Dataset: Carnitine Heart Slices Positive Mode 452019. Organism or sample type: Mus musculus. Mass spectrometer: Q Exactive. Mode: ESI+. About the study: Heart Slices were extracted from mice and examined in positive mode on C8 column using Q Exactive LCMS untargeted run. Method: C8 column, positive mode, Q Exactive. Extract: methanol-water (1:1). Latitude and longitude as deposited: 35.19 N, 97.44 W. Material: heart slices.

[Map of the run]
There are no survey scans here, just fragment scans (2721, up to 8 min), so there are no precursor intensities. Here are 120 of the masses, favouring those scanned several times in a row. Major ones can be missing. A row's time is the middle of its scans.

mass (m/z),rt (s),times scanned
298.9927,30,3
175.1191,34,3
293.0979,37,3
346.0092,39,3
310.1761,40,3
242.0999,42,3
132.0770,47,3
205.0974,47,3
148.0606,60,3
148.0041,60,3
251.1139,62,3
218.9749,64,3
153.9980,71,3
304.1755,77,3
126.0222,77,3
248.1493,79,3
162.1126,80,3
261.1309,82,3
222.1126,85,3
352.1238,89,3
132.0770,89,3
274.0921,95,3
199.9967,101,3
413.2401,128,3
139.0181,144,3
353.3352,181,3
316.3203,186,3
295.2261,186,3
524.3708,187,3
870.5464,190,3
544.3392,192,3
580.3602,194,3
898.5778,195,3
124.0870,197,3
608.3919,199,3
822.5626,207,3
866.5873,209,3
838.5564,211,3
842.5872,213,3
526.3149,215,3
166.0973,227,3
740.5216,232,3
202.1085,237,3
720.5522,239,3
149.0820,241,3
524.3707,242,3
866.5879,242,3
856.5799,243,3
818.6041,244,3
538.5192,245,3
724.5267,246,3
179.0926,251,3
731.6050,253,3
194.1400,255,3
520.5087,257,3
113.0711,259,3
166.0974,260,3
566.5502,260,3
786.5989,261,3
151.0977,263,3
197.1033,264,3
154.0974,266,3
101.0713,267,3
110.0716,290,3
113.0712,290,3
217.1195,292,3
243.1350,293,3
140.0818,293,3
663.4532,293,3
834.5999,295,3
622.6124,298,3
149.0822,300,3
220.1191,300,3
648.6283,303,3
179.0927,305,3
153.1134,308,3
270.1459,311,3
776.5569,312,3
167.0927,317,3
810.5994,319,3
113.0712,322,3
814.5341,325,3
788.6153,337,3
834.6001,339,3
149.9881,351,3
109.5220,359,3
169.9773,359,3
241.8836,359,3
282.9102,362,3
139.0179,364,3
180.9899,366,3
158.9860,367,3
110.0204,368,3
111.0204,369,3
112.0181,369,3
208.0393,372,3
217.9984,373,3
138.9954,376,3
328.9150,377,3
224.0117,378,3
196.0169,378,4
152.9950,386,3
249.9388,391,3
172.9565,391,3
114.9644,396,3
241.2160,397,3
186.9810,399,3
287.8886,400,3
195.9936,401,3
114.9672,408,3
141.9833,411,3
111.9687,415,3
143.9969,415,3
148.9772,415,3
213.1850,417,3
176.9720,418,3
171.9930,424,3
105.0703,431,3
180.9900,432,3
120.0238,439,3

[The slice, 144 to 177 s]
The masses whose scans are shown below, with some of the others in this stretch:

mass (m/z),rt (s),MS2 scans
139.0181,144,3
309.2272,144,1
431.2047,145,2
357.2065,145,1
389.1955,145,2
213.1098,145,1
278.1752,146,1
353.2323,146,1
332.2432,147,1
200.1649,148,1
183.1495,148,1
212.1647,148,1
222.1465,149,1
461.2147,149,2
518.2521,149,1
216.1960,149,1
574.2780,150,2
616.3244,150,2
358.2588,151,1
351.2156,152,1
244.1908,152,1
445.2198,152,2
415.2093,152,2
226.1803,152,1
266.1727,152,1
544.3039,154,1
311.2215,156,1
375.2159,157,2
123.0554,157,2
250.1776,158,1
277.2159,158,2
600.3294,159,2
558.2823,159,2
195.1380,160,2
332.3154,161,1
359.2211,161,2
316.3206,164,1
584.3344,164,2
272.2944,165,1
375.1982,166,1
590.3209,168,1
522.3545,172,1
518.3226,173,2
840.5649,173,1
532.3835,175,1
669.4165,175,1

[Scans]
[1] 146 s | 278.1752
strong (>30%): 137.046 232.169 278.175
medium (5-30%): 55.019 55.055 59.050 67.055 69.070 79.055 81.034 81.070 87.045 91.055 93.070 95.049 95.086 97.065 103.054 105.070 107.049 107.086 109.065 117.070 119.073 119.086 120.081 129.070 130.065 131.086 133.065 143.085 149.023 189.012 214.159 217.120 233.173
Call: Ion C16H24NO3+, likely [M+H]+ of C16H23NO3; structure open.
Annotated peaks: 55.019 C3H3O+; 55.055 C4H7+; 59.050 C3H7O+; 67.055 C5H7+; 69.070 C5H9+; 79.055 C6H7+; 81.034 C5H5O+; 81.070 C6H9+; 87.045 C4H7O2+; 91.055 C7H7+; 93.070 C7H9+; 95.049 C6H7O+; 95.086 C7H11+; 97.065 C6H9O+; 103.054 C8H7+; 105.070 C8H9+; 107.049 C7H7O+; 107.086 C8H11+; 109.065 C7H9O+; 117.070 C9H9+; 119.073 C8H9N+•; 119.086 C9H11+; 120.081 C8H10N+; 129.070 C10H9+; 130.065 C9H8N+; 131.086 C10H11+; 133.065 C9H9O+; 143.085 C11H11+; 149.023 C8H5O3+; 214.159 C15H20N+ (loss of CH2O2 + H2O); 232.169 C15H22NO+ (loss of CH2O2); 278.175 C16H24NO3+ (precursor)

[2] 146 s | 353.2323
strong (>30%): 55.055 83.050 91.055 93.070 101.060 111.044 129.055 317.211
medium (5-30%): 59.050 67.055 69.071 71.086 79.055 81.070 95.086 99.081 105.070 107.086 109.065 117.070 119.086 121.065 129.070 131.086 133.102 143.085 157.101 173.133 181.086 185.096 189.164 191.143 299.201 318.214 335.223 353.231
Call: Composition C20H33O5+; not identified further.
Annotated peaks: 55.055 C4H7+; 59.050 C3H7O+; 67.055 C5H7+; 69.071 C5H9+; 71.086 C5H11+; 79.055 C6H7+; 81.070 C6H9+; 83.050 C5H7O+; 91.055 C7H7+; 93.070 C7H9+; 95.086 C7H11+; 99.081 C6H11O+; 101.060 C5H9O2+; 105.070 C8H9+; 107.086 C8H11+; 109.065 C7H9O+; 111.044 C6H7O2+; 117.070 C9H9+; 119.086 C9H11+; 121.065 C8H9O+; 129.055 C6H9O3+; 129.070 C10H9+; 131.086 C10H11+; 133.102 C10H13+; 143.085 C11H11+; 157.101 C12H13+; 173.133 C13H17+; 181.086 C10H13O3+; 185.096 C13H13O+; 189.164 C14H21+; 191.143 C13H19O+; 299.201 C20H27O2+ (loss of 3 H2O); 317.211 C20H29O3+ (loss of 2 H2O); 335.223 C20H31O4+ (loss of H2O); 353.231 C20H33O5+ (precursor)

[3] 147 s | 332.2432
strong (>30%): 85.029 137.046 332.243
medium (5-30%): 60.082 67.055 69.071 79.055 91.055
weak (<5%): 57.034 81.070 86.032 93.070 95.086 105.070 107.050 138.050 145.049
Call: Lipid: CAR 10:0;O (C17H33NO5, [M+H]+). Only the carbons, unsaturation and extra oxygens of the chain are known.
Annotated peaks: 60.082 C3H10N+; 67.055 C5H7+; 69.071 C5H9+; 79.055 C6H7+; 81.070 C6H9+; 85.029 C4H5O2+; 91.055 C7H7+; 93.070 C7H9+; 105.070 C8H9+; 107.050 C7H7O+; 137.046 C4H9O5+; 332.243 C17H34NO5+ (precursor)

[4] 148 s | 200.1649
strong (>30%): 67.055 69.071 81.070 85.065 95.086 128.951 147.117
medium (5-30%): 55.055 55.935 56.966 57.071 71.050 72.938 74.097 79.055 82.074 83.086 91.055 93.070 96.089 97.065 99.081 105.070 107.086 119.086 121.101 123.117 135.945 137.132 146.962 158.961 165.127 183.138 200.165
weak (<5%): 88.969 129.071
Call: Composition C11H22NO2+; not identified further.
Annotated peaks: 55.055 C4H7+; 57.071 C4H9+; 67.055 C5H7+; 69.071 C5H9+; 71.050 C4H7O+; 79.055 C6H7+; 81.070 C6H9+; 83.086 C6H11+; 85.065 C5H9O+; 91.055 C7H7+; 93.070 C7H9+; 95.086 C7H11+; 97.065 C6H9O+; 99.081 C6H11O+; 105.070 C8H9+; 107.086 C8H11+; 119.086 C9H11+; 121.101 C9H13+; 123.117 C9H15+ (loss of C2H7NO2); 137.132 C10H17+ (loss of CH5NO2); 147.117 C11H15+ (loss of 2 H2O + NH3); 165.127 C11H17O+ (loss of H2O + NH3); 183.138 C11H19O2+ (loss of NH3); 200.165 C11H22NO2+ (precursor)

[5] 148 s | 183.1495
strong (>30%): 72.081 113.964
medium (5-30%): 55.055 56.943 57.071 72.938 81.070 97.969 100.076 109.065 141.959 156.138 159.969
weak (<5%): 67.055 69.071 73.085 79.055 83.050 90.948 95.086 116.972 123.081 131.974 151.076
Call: Ion C10H19N2O+, likely [M+H]+ of C10H18N2O; structure open.
Annotated peaks: 55.055 C4H7+; 57.071 C4H9+; 67.055 C5H7+; 72.081 C4H10N+; 81.070 C6H9+; 95.086 C7H11+ (loss of C3H8N2O); 100.076 C5H10NO+ (loss of C5H9N); 109.065 C7H9O+ (loss of C3H10N2); 156.138 C9H18NO+ (loss of HCN)

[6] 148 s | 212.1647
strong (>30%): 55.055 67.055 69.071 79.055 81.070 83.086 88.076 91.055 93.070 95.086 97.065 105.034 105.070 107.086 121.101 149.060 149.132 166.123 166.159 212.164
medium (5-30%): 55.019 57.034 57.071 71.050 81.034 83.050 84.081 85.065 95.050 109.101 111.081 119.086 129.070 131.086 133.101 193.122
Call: Composition C12H22NO2+; not identified further.
Annotated peaks: 55.019 C3H3O+; 55.055 C4H7+; 57.034 C3H5O+; 57.071 C4H9+; 67.055 C5H7+; 69.071 C5H9+; 71.050 C4H7O+; 79.055 C6H7+; 81.034 C5H5O+; 81.070 C6H9+; 83.050 C5H7O+; 83.086 C6H11+; 84.081 C5H10N+; 85.065 C5H9O+; 88.076 C4H10NO+; 91.055 C7H7+; 93.070 C7H9+; 95.050 C6H7O+; 95.086 C7H11+; 97.065 C6H9O+; 105.034 C7H5O+; 105.070 C8H9+; 107.086 C8H11+; 109.101 C8H13+; 111.081 C7H11O+; 119.086 C9H11+; 121.101 C9H13+ (loss of C3H9NO2); 131.086 C10H11+; 133.101 C10H13+; 149.132 C11H17+ (loss of CH5NO2); 166.123 C10H16NO+ (loss of C2H6O); 166.159 C11H20N+ (loss of CH2O2); 212.164 C12H22NO2+ (precursor)

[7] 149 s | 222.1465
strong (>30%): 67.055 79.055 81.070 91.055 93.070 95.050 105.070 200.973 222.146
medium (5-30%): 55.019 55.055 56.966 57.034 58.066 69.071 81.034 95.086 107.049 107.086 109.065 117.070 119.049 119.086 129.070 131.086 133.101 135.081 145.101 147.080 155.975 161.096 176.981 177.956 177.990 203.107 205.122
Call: Composition C11H21NNaO2+; not identified further. Another ion of the same compound would help confirm this.
Annotated peaks: 55.019 C3H3O+; 55.055 C4H7+; 57.034 C3H5O+; 58.066 C3H8N+; 67.055 C5H7+; 69.071 C5H9+; 79.055 C6H7+; 81.034 C5H5O+; 81.070 C6H9+; 91.055 C7H7+; 93.070 C7H9+; 95.050 C6H7O+; 95.086 C7H11+; 105.070 C8H9+; 107.049 C7H7O+; 107.086 C8H11+; 109.065 C7H9O+; 117.070 C9H9+; 119.086 C9H11+; 131.086 C10H11+; 133.101 C10H13+; 135.081 C9H11O+; 145.101 C11H13+; 222.146 C11H21NNaO2+ (precursor)

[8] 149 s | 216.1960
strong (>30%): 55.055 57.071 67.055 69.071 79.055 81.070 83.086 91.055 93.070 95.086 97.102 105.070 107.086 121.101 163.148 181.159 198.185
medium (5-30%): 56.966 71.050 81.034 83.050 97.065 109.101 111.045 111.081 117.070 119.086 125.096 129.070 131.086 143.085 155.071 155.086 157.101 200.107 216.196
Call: Composition C12H26NO2+; not identified further.
Annotated peaks: 55.055 C4H7+; 57.071 C4H9+; 67.055 C5H7+; 69.071 C5H9+; 71.050 C4H7O+; 79.055 C6H7+; 81.034 C5H5O+; 81.070 C6H9+; 83.050 C5H7O+; 83.086 C6H11+; 91.055 C7H7+; 93.070 C7H9+; 95.086 C7H11+; 97.065 C6H9O+; 97.102 C7H13+; 105.070 C8H9+; 107.086 C8H11+; 109.101 C8H13+; 111.081 C7H11O+; 121.101 C9H13+; 163.148 C12H19+ (loss of 2 H2O + NH3); 181.159 C12H21O+ (loss of H2O + NH3); 198.185 C12H24NO+ (loss of H2O); 216.196 C12H26NO2+ (precursor)

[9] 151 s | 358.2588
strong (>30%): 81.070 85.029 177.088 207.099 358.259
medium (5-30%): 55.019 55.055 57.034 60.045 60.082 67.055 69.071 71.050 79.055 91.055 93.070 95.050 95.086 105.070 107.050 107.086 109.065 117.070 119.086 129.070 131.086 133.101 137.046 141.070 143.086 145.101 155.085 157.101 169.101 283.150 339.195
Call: Level 3: CAR 12:1;O | C19H35NO5 | [M+H]+.
Annotated peaks: 55.019 C3H3O+; 55.055 C4H7+; 57.034 C3H5O+; 60.045 C2H6NO+; 60.082 C3H10N+; 67.055 C5H7+; 69.071 C5H9+; 71.050 C4H7O+; 79.055 C6H7+; 81.070 C6H9+; 85.029 C4H5O2+; 91.055 C7H7+; 93.070 C7H9+; 95.050 C6H7O+; 95.086 C7H11+; 105.070 C8H9+; 107.050 C7H7O+; 107.086 C8H11+; 109.065 C7H9O+; 117.070 C9H9+; 119.086 C9H11+; 129.070 C10H9+; 131.086 C10H11+; 133.101 C10H13+; 141.070 C11H9+; 143.086 C11H11+; 145.101 C11H13+; 155.085 C12H11+; 157.101 C12H13+; 169.101 C13H13+; 358.259 C19H36NO5+ (precursor)

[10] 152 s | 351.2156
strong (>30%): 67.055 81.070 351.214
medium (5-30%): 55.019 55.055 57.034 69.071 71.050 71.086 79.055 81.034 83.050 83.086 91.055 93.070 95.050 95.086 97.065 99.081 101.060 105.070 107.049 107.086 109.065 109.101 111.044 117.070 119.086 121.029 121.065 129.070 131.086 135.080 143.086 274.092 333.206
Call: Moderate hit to 4-acetyloxy-8-(3-oxo-2-pent-2-enylcyclopenten-1-yl)octanoic acid, CCC=CCC1=C(CCCCC(CCC(=O)O)OC(C)=O)CCC1=O; C20H30O5 as [M+H]+. The formula is firmer than the structure. Could also be C=C1CCC2C(C)(CO)C(O)CCC2(C)C1CC(O)C1=CCOC1=O. Belongs to Fatty Acyls.
Annotated peaks: 55.019 C3H3O+; 55.055 C4H7+; 67.055 C5H7+; 69.071 C5H9+; 71.050 C4H7O+; 79.055 C6H7+; 81.070 C6H9+; 83.050 C5H7O+; 91.055 C7H7+; 93.070 C7H9+; 95.050 C6H7O+; 95.086 C7H11+; 97.065 C6H9O+; 105.070 C8H9+; 107.049 C7H7O+; 107.086 C8H11+; 109.065 C7H9O+; 117.070 C9H9+; 119.086 C9H11+; 121.065 C8H9O+; 129.070 C10H9+; 131.086 C10H11+; 135.080 C9H11O+; 143.086 C11H11+; 351.214 C20H31O5+ (precursor)

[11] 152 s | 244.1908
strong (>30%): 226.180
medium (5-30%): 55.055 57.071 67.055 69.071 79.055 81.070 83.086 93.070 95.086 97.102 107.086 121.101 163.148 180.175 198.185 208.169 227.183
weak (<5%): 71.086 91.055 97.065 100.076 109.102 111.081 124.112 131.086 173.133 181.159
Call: Ion C13H26NO3+, likely [M+H]+ of C13H25NO3; structure open. Likely class: Fatty Acyls.
Annotated peaks: 55.055 C4H7+; 57.071 C4H9+; 67.055 C5H7+; 69.071 C5H9+; 79.055 C6H7+; 81.070 C6H9+; 83.086 C6H11+; 93.070 C7H9+; 95.086 C7H11+; 97.065 C6H9O+; 97.102 C7H13+; 107.086 C8H11+; 111.081 C7H11O+; 121.101 C9H13+; 163.148 C12H19+; 180.175 C12H22N+ (loss of CH2O2 + H2O); 181.159 C12H21O+ (loss of CH5NO2); 198.185 C12H24NO+ (loss of CH2O2); 208.169 C13H22NO+ (loss of 2 H2O); 226.180 C13H24NO2+ (loss of H2O)
Ranked candidates for C13H25NO3 [M+H]+: 13-amino-13-oxotridecanoic acid, NC(=O)CCCCCCCCCCCC(=O)O (in silico) (21%); something else (79%)

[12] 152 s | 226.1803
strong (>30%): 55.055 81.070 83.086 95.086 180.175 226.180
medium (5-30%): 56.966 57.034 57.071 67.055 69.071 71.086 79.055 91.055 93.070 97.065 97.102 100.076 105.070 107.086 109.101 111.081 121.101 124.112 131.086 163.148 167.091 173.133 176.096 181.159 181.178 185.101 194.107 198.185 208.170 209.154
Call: Appears at about the same time as scan 11, and the two masses fit one molecule, C13H25NO3, as [M+H]+ there and [M+H-H2O]+ here. So this ion is probably C13H24NO2+.
Annotated peaks: 55.055 C4H7+; 57.034 C3H5O+; 57.071 C4H9+; 67.055 C5H7+; 69.071 C5H9+; 71.086 C5H11+; 79.055 C6H7+; 81.070 C6H9+; 83.086 C6H11+; 93.070 C7H9+; 95.086 C7H11+; 97.065 C6H9O+; 97.102 C7H13+; 100.076 C5H10NO+; 107.086 C8H11+; 109.101 C8H13+; 111.081 C7H11O+; 121.101 C9H13+; 124.112 C8H14N+; 163.148 C12H19+ (loss of CH5NO2); 180.175 C12H22N+ (loss of CH2O2); 181.159 C12H21O+ (loss of CH3NO); 226.180 C13H24NO2+ (precursor)

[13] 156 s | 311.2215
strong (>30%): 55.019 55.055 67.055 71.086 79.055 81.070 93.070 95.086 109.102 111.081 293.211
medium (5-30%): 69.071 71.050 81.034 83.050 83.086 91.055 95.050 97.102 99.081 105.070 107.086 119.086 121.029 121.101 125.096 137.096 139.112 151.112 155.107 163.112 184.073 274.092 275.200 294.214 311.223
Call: Level 3: related to FA 18:3;O, with +O (+15.9949 Da). (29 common, 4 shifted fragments) Likely C18H30O4, observed as [M+H]+. The link is tentative.
Annotated peaks: 55.055 C4H7+; 67.055 C5H7+; 69.071 C5H9+; 71.050 C4H7O+; 71.086 C5H11+; 79.055 C6H7+; 81.034 C5H5O+; 81.070 C6H9+; 83.050 C5H7O+; 83.086 C6H11+; 91.055 C7H7+; 93.070 C7H9+; 95.050 C6H7O+; 95.086 C7H11+; 97.102 C7H13+; 99.081 C6H11O+; 105.070 C8H9+; 107.086 C8H11+; 109.102 C8H13+; 111.081 C7H11O+; 119.086 C9H11+; 121.101 C9H13+; 125.096 C8H13O+; 137.096 C9H13O+; 139.112 C9H15O+; 151.112 C10H15O+; 163.112 C11H15O+; 275.200 C18H27O2+ (loss of 2 H2O); 293.211 C18H29O3+ (loss of H2O); 311.223 C18H31O4+ (precursor)

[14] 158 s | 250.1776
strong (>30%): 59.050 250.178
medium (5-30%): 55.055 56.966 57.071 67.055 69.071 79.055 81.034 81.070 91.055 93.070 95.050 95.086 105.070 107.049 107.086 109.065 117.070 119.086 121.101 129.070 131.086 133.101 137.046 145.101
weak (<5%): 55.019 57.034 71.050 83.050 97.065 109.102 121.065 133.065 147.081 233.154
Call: Composition C13H25NNaO2+; not identified further. Another ion of the same compound would help confirm this.
Annotated peaks: 55.019 C3H3O+; 55.055 C4H7+; 57.034 C3H5O+; 57.071 C4H9+; 59.050 C3H7O+; 67.055 C5H7+; 69.071 C5H9+; 71.050 C4H7O+; 79.055 C6H7+; 81.034 C5H5O+; 81.070 C6H9+; 83.050 C5H7O+; 91.055 C7H7+; 93.070 C7H9+; 95.050 C6H7O+; 95.086 C7H11+; 97.065 C6H9O+; 105.070 C8H9+; 107.049 C7H7O+; 107.086 C8H11+; 109.065 C7H9O+; 109.102 C8H13+; 117.070 C9H9+; 119.086 C9H11+; 121.065 C8H9O+; 121.101 C9H13+; 131.086 C10H11+; 133.101 C10H13+; 145.101 C11H13+; 250.178 C13H25NNaO2+ (precursor)

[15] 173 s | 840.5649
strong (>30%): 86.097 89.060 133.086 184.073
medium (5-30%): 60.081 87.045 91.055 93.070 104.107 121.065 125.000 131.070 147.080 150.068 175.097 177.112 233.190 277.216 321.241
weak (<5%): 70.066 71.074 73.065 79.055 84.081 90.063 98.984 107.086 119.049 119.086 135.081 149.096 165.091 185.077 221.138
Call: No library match. No confident formula. By mass alone: 104.107 C5H14NO+, 93.070 C7H9+, 91.055 C7H7+, 89.060 C4H9O2+, 87.045 C4H7O2+, 86.097 C5H12N+, 60.081 C3H10N+.

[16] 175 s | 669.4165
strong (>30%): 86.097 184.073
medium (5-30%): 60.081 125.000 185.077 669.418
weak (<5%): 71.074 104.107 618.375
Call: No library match. No confident formula. By mass alone: 86.097 C5H12N+, 60.081 C3H10N+.

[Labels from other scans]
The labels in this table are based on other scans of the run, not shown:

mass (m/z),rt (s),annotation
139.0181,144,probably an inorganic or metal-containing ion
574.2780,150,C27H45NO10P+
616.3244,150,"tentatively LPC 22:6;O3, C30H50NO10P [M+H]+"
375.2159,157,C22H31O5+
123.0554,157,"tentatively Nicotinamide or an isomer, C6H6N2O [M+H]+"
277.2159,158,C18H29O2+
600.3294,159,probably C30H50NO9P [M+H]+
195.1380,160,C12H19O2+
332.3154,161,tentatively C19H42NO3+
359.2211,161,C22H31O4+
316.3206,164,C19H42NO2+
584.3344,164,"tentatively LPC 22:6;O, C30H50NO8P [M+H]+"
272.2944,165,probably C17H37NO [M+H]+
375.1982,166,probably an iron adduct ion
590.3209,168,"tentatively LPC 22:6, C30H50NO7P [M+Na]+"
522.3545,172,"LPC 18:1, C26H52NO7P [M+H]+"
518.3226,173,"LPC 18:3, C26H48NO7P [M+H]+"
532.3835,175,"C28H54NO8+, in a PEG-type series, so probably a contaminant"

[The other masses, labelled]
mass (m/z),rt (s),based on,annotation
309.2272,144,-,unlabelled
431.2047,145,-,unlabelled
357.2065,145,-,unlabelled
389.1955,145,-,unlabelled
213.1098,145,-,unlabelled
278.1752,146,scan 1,probably C16H23NO3 [M+H]+
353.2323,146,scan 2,C20H33O5+
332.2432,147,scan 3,"CAR 10:0;O, C17H33NO5 [M+H]+"
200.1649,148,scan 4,C11H22NO2+
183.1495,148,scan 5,probably C10H18N2O [M+H]+
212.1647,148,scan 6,C12H22NO2+
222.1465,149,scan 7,probably C11H21NNaO2+
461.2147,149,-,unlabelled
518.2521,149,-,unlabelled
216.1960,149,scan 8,C12H26NO2+
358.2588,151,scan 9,"CAR 12:1;O, C19H35NO5 [M+H]+"
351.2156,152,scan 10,"tentatively 4-acetyloxy-8-(3-oxo-2-pent-2-enylcyclopenten-1-yl)octanoic acid or an isomer, C20H30O5 [M+H]+"
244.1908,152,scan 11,probably C13H25NO3 [M+H]+
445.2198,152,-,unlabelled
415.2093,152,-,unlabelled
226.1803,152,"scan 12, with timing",probably [M+H-H2O]+ of the molecule that gives 244.1908 (C13H25NO3)
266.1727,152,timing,probably [M+Na]+ of the molecule that gives 244.1908 (C13H25NO3)
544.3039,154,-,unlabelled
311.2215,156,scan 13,probably C18H30O4 [M+H]+
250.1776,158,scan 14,probably C13H25NNaO2+
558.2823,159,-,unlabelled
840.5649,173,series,"probably an ethoxylated polymer, in a series 44.026 Da apart in neutral mass"
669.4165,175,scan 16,unlabelled

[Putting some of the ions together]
- At 152 s, 3 masses probably come from one molecule, C13H25NO3: 244.1908 [M+H]+, 266.1727 [M+Na]+ and 226.1803 [M+H-H2O]+.